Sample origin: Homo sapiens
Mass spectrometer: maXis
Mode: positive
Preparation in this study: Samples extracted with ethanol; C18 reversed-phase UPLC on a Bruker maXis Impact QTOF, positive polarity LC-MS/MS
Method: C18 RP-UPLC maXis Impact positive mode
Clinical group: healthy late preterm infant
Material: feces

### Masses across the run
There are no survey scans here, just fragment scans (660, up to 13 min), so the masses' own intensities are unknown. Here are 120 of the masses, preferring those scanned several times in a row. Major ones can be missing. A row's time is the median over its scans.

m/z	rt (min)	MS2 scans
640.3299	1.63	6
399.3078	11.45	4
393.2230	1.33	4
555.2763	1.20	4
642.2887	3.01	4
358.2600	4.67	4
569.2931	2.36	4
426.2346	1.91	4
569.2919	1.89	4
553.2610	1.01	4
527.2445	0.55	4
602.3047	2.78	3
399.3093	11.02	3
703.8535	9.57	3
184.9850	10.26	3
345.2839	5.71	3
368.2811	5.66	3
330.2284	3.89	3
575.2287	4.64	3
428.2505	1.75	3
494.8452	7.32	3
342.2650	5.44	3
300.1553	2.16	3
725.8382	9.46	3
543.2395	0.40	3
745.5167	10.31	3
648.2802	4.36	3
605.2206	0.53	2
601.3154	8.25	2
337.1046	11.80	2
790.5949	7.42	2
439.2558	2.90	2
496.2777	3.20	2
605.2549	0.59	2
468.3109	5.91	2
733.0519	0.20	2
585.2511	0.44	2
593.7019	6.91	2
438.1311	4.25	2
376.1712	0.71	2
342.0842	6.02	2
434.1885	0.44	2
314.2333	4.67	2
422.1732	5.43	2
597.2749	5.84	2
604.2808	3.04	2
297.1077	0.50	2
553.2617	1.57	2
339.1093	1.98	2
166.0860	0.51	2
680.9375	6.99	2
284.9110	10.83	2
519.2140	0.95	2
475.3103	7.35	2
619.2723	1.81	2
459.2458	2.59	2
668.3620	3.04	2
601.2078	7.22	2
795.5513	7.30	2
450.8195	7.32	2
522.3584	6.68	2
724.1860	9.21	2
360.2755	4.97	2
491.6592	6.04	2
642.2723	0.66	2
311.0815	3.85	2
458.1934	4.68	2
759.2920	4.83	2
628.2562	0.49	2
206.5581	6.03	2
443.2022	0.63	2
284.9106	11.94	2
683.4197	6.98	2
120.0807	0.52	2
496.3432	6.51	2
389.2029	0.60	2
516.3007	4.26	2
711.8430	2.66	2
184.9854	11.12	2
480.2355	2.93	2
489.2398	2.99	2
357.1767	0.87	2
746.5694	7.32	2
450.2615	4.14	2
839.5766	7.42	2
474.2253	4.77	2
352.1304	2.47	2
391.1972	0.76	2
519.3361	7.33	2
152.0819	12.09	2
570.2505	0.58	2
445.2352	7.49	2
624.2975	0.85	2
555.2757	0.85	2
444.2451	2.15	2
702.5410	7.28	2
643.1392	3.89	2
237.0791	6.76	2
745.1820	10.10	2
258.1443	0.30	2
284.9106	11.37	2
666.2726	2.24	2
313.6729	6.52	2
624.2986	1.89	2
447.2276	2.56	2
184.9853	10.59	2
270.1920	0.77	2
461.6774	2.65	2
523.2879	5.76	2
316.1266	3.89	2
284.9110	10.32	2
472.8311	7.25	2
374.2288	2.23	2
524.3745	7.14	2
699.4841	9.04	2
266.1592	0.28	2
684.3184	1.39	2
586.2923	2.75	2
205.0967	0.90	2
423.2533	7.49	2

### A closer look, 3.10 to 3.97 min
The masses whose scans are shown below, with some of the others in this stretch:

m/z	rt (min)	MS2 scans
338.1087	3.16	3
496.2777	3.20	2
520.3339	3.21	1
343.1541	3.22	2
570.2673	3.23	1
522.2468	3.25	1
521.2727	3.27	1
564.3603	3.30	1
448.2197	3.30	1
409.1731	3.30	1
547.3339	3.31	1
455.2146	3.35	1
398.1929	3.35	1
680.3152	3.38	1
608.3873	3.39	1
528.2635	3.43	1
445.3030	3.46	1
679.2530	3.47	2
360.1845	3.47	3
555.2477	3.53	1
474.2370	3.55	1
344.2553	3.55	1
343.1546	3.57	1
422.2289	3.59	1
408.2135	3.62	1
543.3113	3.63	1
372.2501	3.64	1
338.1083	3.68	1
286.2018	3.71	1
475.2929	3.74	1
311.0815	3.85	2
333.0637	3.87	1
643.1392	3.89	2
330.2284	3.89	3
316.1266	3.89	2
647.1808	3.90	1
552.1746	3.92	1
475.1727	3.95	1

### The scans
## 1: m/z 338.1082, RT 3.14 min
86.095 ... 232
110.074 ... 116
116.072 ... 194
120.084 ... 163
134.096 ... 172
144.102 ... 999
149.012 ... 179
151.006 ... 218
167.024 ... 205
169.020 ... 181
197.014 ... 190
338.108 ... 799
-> Fragments with one fitting formula: 116.072 C5H10NO2+, 86.095 C5H12N+. Commonly read as 86.095 (leucine or isoleucine immonium), though other structures fit. Formula candidates: C16H20NO5S+ 0.31.

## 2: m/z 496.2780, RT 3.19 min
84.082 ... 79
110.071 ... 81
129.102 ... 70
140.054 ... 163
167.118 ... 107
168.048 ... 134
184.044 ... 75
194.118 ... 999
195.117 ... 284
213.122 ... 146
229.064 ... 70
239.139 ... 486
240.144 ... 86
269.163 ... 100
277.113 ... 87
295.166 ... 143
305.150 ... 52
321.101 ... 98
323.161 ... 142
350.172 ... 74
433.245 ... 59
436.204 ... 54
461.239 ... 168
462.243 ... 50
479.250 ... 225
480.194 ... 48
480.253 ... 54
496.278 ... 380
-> Best ion formula, uncertain: C23H38N5O7+. This ion alone may not settle the call. (p = 0.52).
Annotated peaks:
- m/z 84.082 C5H10N+
- m/z 110.071 C5H8N3+
- m/z 129.102 C6H13N2O+
- m/z 167.118 C9H15N2O+
- m/z 194.118 C11H16NO2+
- m/z 195.117 C15H15+
- m/z 239.139 C12H19N2O3+
- m/z 277.113 C9H17N4O6+
- m/z 295.166 C15H23N2O4+
- m/z 321.101 C16H17O7+ loss of C7H21N5
- m/z 433.245 C22H33N4O5+ loss of CH5NO2
- m/z 461.239 C23H33N4O6+ loss of H2O + NH3
- m/z 479.250 C23H35N4O7+ loss of NH3
- m/z 496.278 C23H38N5O7+ precursor

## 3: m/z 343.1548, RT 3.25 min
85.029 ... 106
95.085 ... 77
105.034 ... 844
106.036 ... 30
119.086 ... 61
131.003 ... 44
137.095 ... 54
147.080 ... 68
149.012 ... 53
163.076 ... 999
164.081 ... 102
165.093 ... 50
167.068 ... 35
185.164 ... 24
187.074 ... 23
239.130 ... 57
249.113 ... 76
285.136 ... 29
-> [M+H]+ of C20H22O5; best candidate, uncertain: Di(propylene glycol) dibenzoate, CC(COCC(C)OC(=O)c1ccccc1)OC(=O)c1ccccc1. (p = 0.59).
Annotated peaks:
- m/z 85.029 C4H5O2+
- m/z 95.085 C7H11+
- m/z 105.034 C7H5O+
- m/z 119.086 C9H11+
- m/z 137.095 C9H13O+
- m/z 147.080 C10H11O+ loss of C10H12O4
- m/z 163.076 C10H11O2+ loss of C10H12O3
- m/z 165.093 C10H13O2+ loss of C10H10O3
- m/z 239.130 C13H19O4+ loss of C7H4O
- m/z 249.113 C14H17O4+ loss of C6H6O
Possible structures for C20H22O5 [M+H]+ (probability):
- Di(propylene glycol) dibenzoate, CC(COCC(C)OC(=O)c1ccccc1)OC(=O)c1ccccc1 59%
- 2-(2-benzoyloxypropoxy)propyl benzoate, CC(COC(=O)c1ccccc1)OCC(C)OC(=O)c1ccccc1 11%
- 3-(3-benzoyloxypropoxy)propyl benzoate, O=C(OCCCOCCCOC(=O)c1ccccc1)c1ccccc1 10%
- 2-(1-benzoyloxypropan-2-yloxy)propyl benzoate, CC(COC(=O)c1ccccc1)OC(C)COC(=O)c1ccccc1 9%
- not listed 11%

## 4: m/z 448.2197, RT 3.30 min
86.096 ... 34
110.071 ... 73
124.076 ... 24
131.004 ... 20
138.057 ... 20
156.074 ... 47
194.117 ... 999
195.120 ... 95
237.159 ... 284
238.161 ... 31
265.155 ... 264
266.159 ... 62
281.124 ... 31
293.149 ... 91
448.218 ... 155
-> Unknown.

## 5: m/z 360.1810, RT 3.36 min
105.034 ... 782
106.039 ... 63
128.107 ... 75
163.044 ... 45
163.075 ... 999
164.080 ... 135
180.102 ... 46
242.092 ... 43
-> [M+NH4]+ of C20H22O5; best candidate, uncertain: Di(propylene glycol) dibenzoate, CC(COCC(C)OC(=O)c1ccccc1)OC(=O)c1ccccc1. (p = 0.63).
Annotated peaks:
- m/z 105.034 C7H5O+
- m/z 163.075 C10H11O2+ loss of C10H15NO3
- m/z 180.102 C10H14NO2+ loss of C10H12O3
Possible structures for C20H22O5 [M+NH4]+ (probability):
- Di(propylene glycol) dibenzoate, CC(COCC(C)OC(=O)c1ccccc1)OC(=O)c1ccccc1 63%
- 2-(2-benzoyloxypropoxy)propyl benzoate, CC(COC(=O)c1ccccc1)OCC(C)OC(=O)c1ccccc1 14%
- 2-(1-benzoyloxypropan-2-yloxy)propyl benzoate, CC(COC(=O)c1ccccc1)OC(C)COC(=O)c1ccccc1 6%
- 3-(3-benzoyloxypropoxy)propyl benzoate, O=C(OCCCOCCCOC(=O)c1ccccc1)c1ccccc1 4%
- not listed 13%

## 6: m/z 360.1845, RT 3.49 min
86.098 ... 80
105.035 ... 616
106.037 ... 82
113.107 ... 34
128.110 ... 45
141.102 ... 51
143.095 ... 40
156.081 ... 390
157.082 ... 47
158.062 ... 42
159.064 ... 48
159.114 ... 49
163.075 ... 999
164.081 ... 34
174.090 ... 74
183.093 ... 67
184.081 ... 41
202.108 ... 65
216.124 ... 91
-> Composition C20H26NO5+; not identified further. A better scan would help confirm this. (p = 0.91).
Annotated peaks:
- m/z 86.098 C5H12N+
- m/z 105.035 C7H5O+
- m/z 156.081 C11H10N+
- m/z 158.062 C10H8NO+
- m/z 159.064 C7H11O4+
- m/z 163.075 C10H11O2+ loss of C10H15NO3
- m/z 174.090 C11H12NO+ loss of C9H14O4
- m/z 202.108 C9H16NO4+ loss of C11H10O
- m/z 216.124 C10H18NO4+ loss of C10H8O

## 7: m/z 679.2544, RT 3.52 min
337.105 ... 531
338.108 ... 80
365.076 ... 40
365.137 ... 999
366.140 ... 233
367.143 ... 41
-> Best ion formula, uncertain: C38H40NaO10+. This ion alone may not settle the call. (p = 0.88).
Annotated peaks:
- m/z 365.076 C22H14NaO4+

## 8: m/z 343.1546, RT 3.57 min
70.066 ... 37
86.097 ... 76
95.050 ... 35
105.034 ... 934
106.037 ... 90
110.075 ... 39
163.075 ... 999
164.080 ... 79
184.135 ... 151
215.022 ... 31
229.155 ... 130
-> [M+H]+ of C20H22O5; best candidate, uncertain: Di(propylene glycol) dibenzoate, CC(COCC(C)OC(=O)c1ccccc1)OC(=O)c1ccccc1. (p = 0.59). Likely class: Benzene and substituted derivatives.
Annotated peaks:
- m/z 105.034 C7H5O+
- m/z 163.075 C10H11O2+ loss of C10H12O3
Possible structures for C20H22O5 [M+H]+ (probability):
- Di(propylene glycol) dibenzoate, CC(COCC(C)OC(=O)c1ccccc1)OC(=O)c1ccccc1 59%
- 2-(2-benzoyloxypropoxy)propyl benzoate, CC(COC(=O)c1ccccc1)OCC(C)OC(=O)c1ccccc1 11%
- 3-(3-benzoyloxypropoxy)propyl benzoate, O=C(OCCCOCCCOC(=O)c1ccccc1)c1ccccc1 10%
- 2-(1-benzoyloxypropan-2-yloxy)propyl benzoate, CC(COC(=O)c1ccccc1)OC(C)COC(=O)c1ccccc1 9%
- not listed 11%

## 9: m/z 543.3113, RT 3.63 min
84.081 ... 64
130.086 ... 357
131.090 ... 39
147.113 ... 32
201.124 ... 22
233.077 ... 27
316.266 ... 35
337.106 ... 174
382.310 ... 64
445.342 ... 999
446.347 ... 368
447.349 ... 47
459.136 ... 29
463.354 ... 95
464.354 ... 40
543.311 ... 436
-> Fragments with one fitting formula: 84.081 C5H10N+. Formula candidates: C27H47N2O7S+ 0.21.

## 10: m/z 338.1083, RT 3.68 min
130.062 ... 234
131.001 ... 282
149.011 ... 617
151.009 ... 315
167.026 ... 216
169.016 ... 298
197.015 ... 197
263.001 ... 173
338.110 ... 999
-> Best ion formula, uncertain: C18H18NaO5+. What was isolated is the M+1 isotope of that ion.

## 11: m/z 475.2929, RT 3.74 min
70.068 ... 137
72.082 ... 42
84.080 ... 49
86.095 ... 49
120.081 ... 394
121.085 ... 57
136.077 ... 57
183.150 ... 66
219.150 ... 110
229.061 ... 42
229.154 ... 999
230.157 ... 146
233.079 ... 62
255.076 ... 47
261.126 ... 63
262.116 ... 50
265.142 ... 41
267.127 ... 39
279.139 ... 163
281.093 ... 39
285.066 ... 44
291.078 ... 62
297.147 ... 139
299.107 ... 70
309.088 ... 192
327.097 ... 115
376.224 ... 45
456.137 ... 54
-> Best ion formula, uncertain: C25H39N4O5+. (p = 0.59).
Annotated peaks:
- m/z 72.082 C4H10N+
- m/z 84.080 C5H10N+
- m/z 86.095 C5H12N+
- m/z 120.081 C8H10N+
- m/z 136.077 C8H10NO+
- m/z 183.150 C10H19N2O+
- m/z 219.150 C13H19N2O+
- m/z 229.061 C12H9N2O3+
- m/z 229.154 C11H21N2O3+
- m/z 233.079 C13H13O4+
- m/z 265.142 C15H21O4+
- m/z 376.224 C20H30N3O4+ loss of C5H9NO
Possible structures for C25H38N4O5 [M+H]+ (probability):
- CCC(C)C(NC(=O)C1CCCN1C(=O)C(Cc1ccccc1)NC(=O)C(N)C(C)C)C(=O)O (in silico) 5%
- CCC(C)C(NC(=O)C1CCCN1C(=O)C(N)Cc1ccccc1)C(=O)NC(C(=O)O)C(C)C 4%
- CCC(C)C(NC(=O)C1CCCN1C(=O)C(NC(=O)C(N)Cc1ccccc1)C(C)C)C(=O)O (in silico) 3%
- CC(C)CC(NC(=O)C1CCCN1C(=O)C(NC(=O)C(N)Cc1ccccc1)C(C)C)C(=O)O (in silico) 3%
- not listed 85%

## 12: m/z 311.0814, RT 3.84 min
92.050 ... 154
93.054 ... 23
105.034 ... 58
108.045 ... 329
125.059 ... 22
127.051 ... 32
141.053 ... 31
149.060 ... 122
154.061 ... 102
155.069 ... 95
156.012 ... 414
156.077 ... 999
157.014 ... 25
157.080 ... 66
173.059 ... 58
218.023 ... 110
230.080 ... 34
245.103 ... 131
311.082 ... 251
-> Likely Sulfadimethoxine, COc1cc(NS(=O)(=O)c2ccc(N)cc2)nc(OC)n1 (C12H14N4O4S, [M+H]+). (p = 0.79).
Annotated peaks:
- m/z 92.050 C6H6N+ from *c1ccc(N)cc1
- m/z 105.034 C7H5O+
- m/z 108.045 C6H6NO+
- m/z 149.060 C9H9O2+ loss of C3H6N4O2S
- m/z 154.061 C6H8N3O2+ from *Nc1cc(OC)nc(OC)n1
- m/z 156.012 C6H6NO2S+ from *S(=O)(=O)c1ccc(N)cc1
- m/z 156.077 C6H10N3O2+ from *Nc1cc(OC)nc(OC)n1
- m/z 218.023 C6H8N3O4S+ from *S(=O)(=O)Nc1cc(OC)nc(OC)n1
- m/z 245.103 C12H13N4O2+ loss of H2O2S
- m/z 311.082 C12H15N4O4S+ precursor
Possible structures for C12H14N4O4S [M+H]+ (probability):
- Sulfadimethoxine, COc1cc(NS(=O)(=O)c2ccc(N)cc2)nc(OC)n1 79%
- sulphamoprine, COc1cc(OC)nc(NS(=O)(=O)c2ccc(N)cc2)n1 9%
- Sulfadoxine, COc1ncnc(NS(=O)(=O)c2ccc(N)cc2)c1OC 5%
- not listed 7%

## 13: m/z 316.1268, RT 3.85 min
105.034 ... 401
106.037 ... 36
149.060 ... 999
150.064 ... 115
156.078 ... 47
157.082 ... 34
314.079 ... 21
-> Likely Diethylene glycol dibenzoate, O=C(OCCOCCOC(=O)c1ccccc1)c1ccccc1 (C18H18O5, [M+H]+). What was isolated is the M+1 isotope of that ion. (p = 0.80)

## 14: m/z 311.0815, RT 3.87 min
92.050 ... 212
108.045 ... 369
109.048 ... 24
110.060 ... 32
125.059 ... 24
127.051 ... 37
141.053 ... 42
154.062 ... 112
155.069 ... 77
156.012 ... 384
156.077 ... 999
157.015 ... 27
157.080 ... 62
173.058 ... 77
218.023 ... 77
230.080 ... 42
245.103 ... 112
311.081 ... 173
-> Likely Sulfadimethoxine, COc1cc(NS(=O)(=O)c2ccc(N)cc2)nc(OC)n1 (C12H14N4O4S, [M+H]+). (p = 0.79). Likely class: Benzene and substituted derivatives.
Annotated peaks:
- m/z 92.050 C6H6N+ from *c1ccc(N)cc1
- m/z 108.045 C6H6NO+
- m/z 154.062 C6H8N3O2+ from *Nc1cc(OC)nc(OC)n1
- m/z 156.012 C6H6NO2S+ from *S(=O)(=O)c1ccc(N)cc1
- m/z 156.077 C6H10N3O2+ from *Nc1cc(OC)nc(OC)n1
- m/z 218.023 C6H8N3O4S+ from *S(=O)(=O)Nc1cc(OC)nc(OC)n1
- m/z 245.103 C12H13N4O2+ loss of H2O2S
- m/z 311.081 C12H15N4O4S+ precursor
Possible structures for C12H14N4O4S [M+H]+ (probability):
- Sulfadimethoxine, COc1cc(NS(=O)(=O)c2ccc(N)cc2)nc(OC)n1 79%
- sulphamoprine, COc1cc(OC)nc(NS(=O)(=O)c2ccc(N)cc2)n1 9%
- Sulfadoxine, COc1ncnc(NS(=O)(=O)c2ccc(N)cc2)c1OC 5%
- not listed 7%

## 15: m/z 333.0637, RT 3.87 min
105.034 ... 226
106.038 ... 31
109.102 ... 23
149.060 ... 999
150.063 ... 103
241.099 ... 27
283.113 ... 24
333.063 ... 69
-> Comes out with scan 12, and the two masses fit one molecule, C12H14N4O4S, as [M+H]+ there and [M+Na]+ here. Likely Sulfadimethoxine, COc1cc(NS(=O)(=O)c2ccc(N)cc2)nc(OC)n1 (C12H14N4O4S, [M+Na]+). This ion alone may not settle the call. (p = 0.74).
Annotated peaks:
- m/z 105.034 C7H5O+
- m/z 149.060 C9H9O2+ loss of C3H5N4NaO2S
- m/z 333.063 C12H14N4NaO4S+ precursor

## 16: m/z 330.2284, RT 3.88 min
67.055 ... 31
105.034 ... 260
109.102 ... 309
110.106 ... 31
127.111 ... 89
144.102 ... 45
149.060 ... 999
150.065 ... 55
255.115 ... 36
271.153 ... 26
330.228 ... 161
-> Best ion formula, uncertain: C17H32NO5+. A better scan would help confirm this. (p = 0.90).
Annotated peaks:
- m/z 105.034 C7H5O+
- m/z 109.102 C8H13+
- m/z 127.111 C8H15O+
- m/z 144.102 C7H14NO2+ loss of C10H18O3
- m/z 149.060 C9H9O2+
- m/z 330.228 C17H32NO5+ precursor

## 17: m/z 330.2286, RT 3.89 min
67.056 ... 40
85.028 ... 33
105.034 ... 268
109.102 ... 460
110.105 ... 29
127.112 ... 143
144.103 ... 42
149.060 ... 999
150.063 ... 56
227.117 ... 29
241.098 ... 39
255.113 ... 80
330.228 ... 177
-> Best ion formula, uncertain: C17H32NO5+. A better scan would help confirm this. (p = 0.85).
Annotated peaks:
- m/z 67.056 C5H7+
- m/z 105.034 C7H5O+
- m/z 109.102 C8H13+
- m/z 127.112 C8H15O+
- m/z 144.103 C7H14NO2+ loss of C10H18O3
- m/z 149.060 C9H9O2+
- m/z 330.228 C17H32NO5+ precursor

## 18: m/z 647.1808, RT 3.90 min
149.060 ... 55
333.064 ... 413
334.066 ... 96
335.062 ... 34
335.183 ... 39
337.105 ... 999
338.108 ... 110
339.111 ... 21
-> Formula candidates: C27H35O18+ 0.31; C34H31O13+ 0.12.

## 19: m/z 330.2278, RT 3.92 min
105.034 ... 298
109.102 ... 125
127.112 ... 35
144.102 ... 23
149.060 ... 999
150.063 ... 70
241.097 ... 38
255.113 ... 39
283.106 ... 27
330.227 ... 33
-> Best ion formula, uncertain: C17H32NO5+. A better scan would help confirm this. (p = 0.85).
Annotated peaks:
- m/z 105.034 C7H5O+
- m/z 109.102 C8H13+
- m/z 149.060 C9H9O2+
- m/z 330.227 C17H32NO5+ precursor

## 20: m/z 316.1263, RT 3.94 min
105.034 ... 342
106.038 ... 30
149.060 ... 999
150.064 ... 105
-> Likely Diethylene glycol dibenzoate, O=C(OCCOCCOC(=O)c1ccccc1)c1ccccc1 (C18H18O5, [M+H]+). What was isolated is the M+1 isotope of that ion. (p = 0.78)

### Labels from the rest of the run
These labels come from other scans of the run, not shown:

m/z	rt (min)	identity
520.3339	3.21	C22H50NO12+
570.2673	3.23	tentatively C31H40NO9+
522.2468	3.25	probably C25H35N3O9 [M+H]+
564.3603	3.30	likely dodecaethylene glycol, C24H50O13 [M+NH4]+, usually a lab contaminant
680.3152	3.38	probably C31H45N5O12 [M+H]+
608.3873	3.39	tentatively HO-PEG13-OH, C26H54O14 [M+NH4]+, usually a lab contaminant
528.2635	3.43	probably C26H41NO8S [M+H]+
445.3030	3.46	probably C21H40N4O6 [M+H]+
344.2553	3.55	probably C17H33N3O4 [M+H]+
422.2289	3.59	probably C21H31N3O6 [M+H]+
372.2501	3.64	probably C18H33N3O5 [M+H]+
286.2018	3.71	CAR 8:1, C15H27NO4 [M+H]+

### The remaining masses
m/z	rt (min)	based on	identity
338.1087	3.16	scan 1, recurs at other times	unknown (perhaps background, or a peak's tail)
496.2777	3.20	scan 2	tentatively C23H38N5O7+
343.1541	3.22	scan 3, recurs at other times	tentatively Di(propylene glycol) dibenzoate, C20H22O5 [M+H]+, usually a lab contaminant (perhaps background, or a peak's tail)
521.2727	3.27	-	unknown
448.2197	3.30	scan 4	unknown
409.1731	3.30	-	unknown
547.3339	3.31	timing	probably [M+H]+ of the molecule that gives 564.3603 (likely dodecaethylene glycol), usually a lab contaminant
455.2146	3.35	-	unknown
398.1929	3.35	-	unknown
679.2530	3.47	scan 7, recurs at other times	tentatively C38H40NaO10+ (perhaps background, or a peak's tail)
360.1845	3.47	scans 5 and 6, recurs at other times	tentatively Di(propylene glycol) dibenzoate, C20H22O5 [M+NH4]+, usually a lab contaminant (perhaps background, or a peak's tail)
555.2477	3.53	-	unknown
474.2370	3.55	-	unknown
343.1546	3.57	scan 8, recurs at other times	tentatively Di(propylene glycol) dibenzoate, C20H22O5 [M+H]+, usually a lab contaminant (perhaps background, or a peak's tail)
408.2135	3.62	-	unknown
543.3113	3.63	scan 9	unknown
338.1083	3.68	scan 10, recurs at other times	perhaps an isotope peak of C18H18NaO5+ (perhaps background, or a peak's tail)
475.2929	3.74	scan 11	tentatively C25H39N4O5+
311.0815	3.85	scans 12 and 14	likely Sulfadimethoxine, C12H14N4O4S [M+H]+, often an added standard
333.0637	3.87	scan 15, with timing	probably [M+Na]+ of the molecule that gives 311.0815 (likely Sulfadimethoxine), often an added standard
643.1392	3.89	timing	probably [2M+Na]+ of the molecule that gives 311.0815 (likely Sulfadimethoxine), often an added standard
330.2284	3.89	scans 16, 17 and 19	tentatively C17H32NO5+
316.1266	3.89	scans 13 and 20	perhaps an isotope peak of C18H19O5+
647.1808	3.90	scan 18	unknown
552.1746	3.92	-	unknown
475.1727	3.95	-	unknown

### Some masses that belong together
- At 3.30 min, 2 masses probably come from one molecule, likely dodecaethylene glycol (C24H50O13), usually a lab contaminant: 564.3603 [M+NH4]+ and 547.3339 [M+H]+.
- At 3.85 min, 3 masses probably come from one molecule, likely Sulfadimethoxine (C12H14N4O4S), often an added standard: 311.0815 [M+H]+, 333.0637 [M+Na]+ and 643.1392 [2M+Na]+.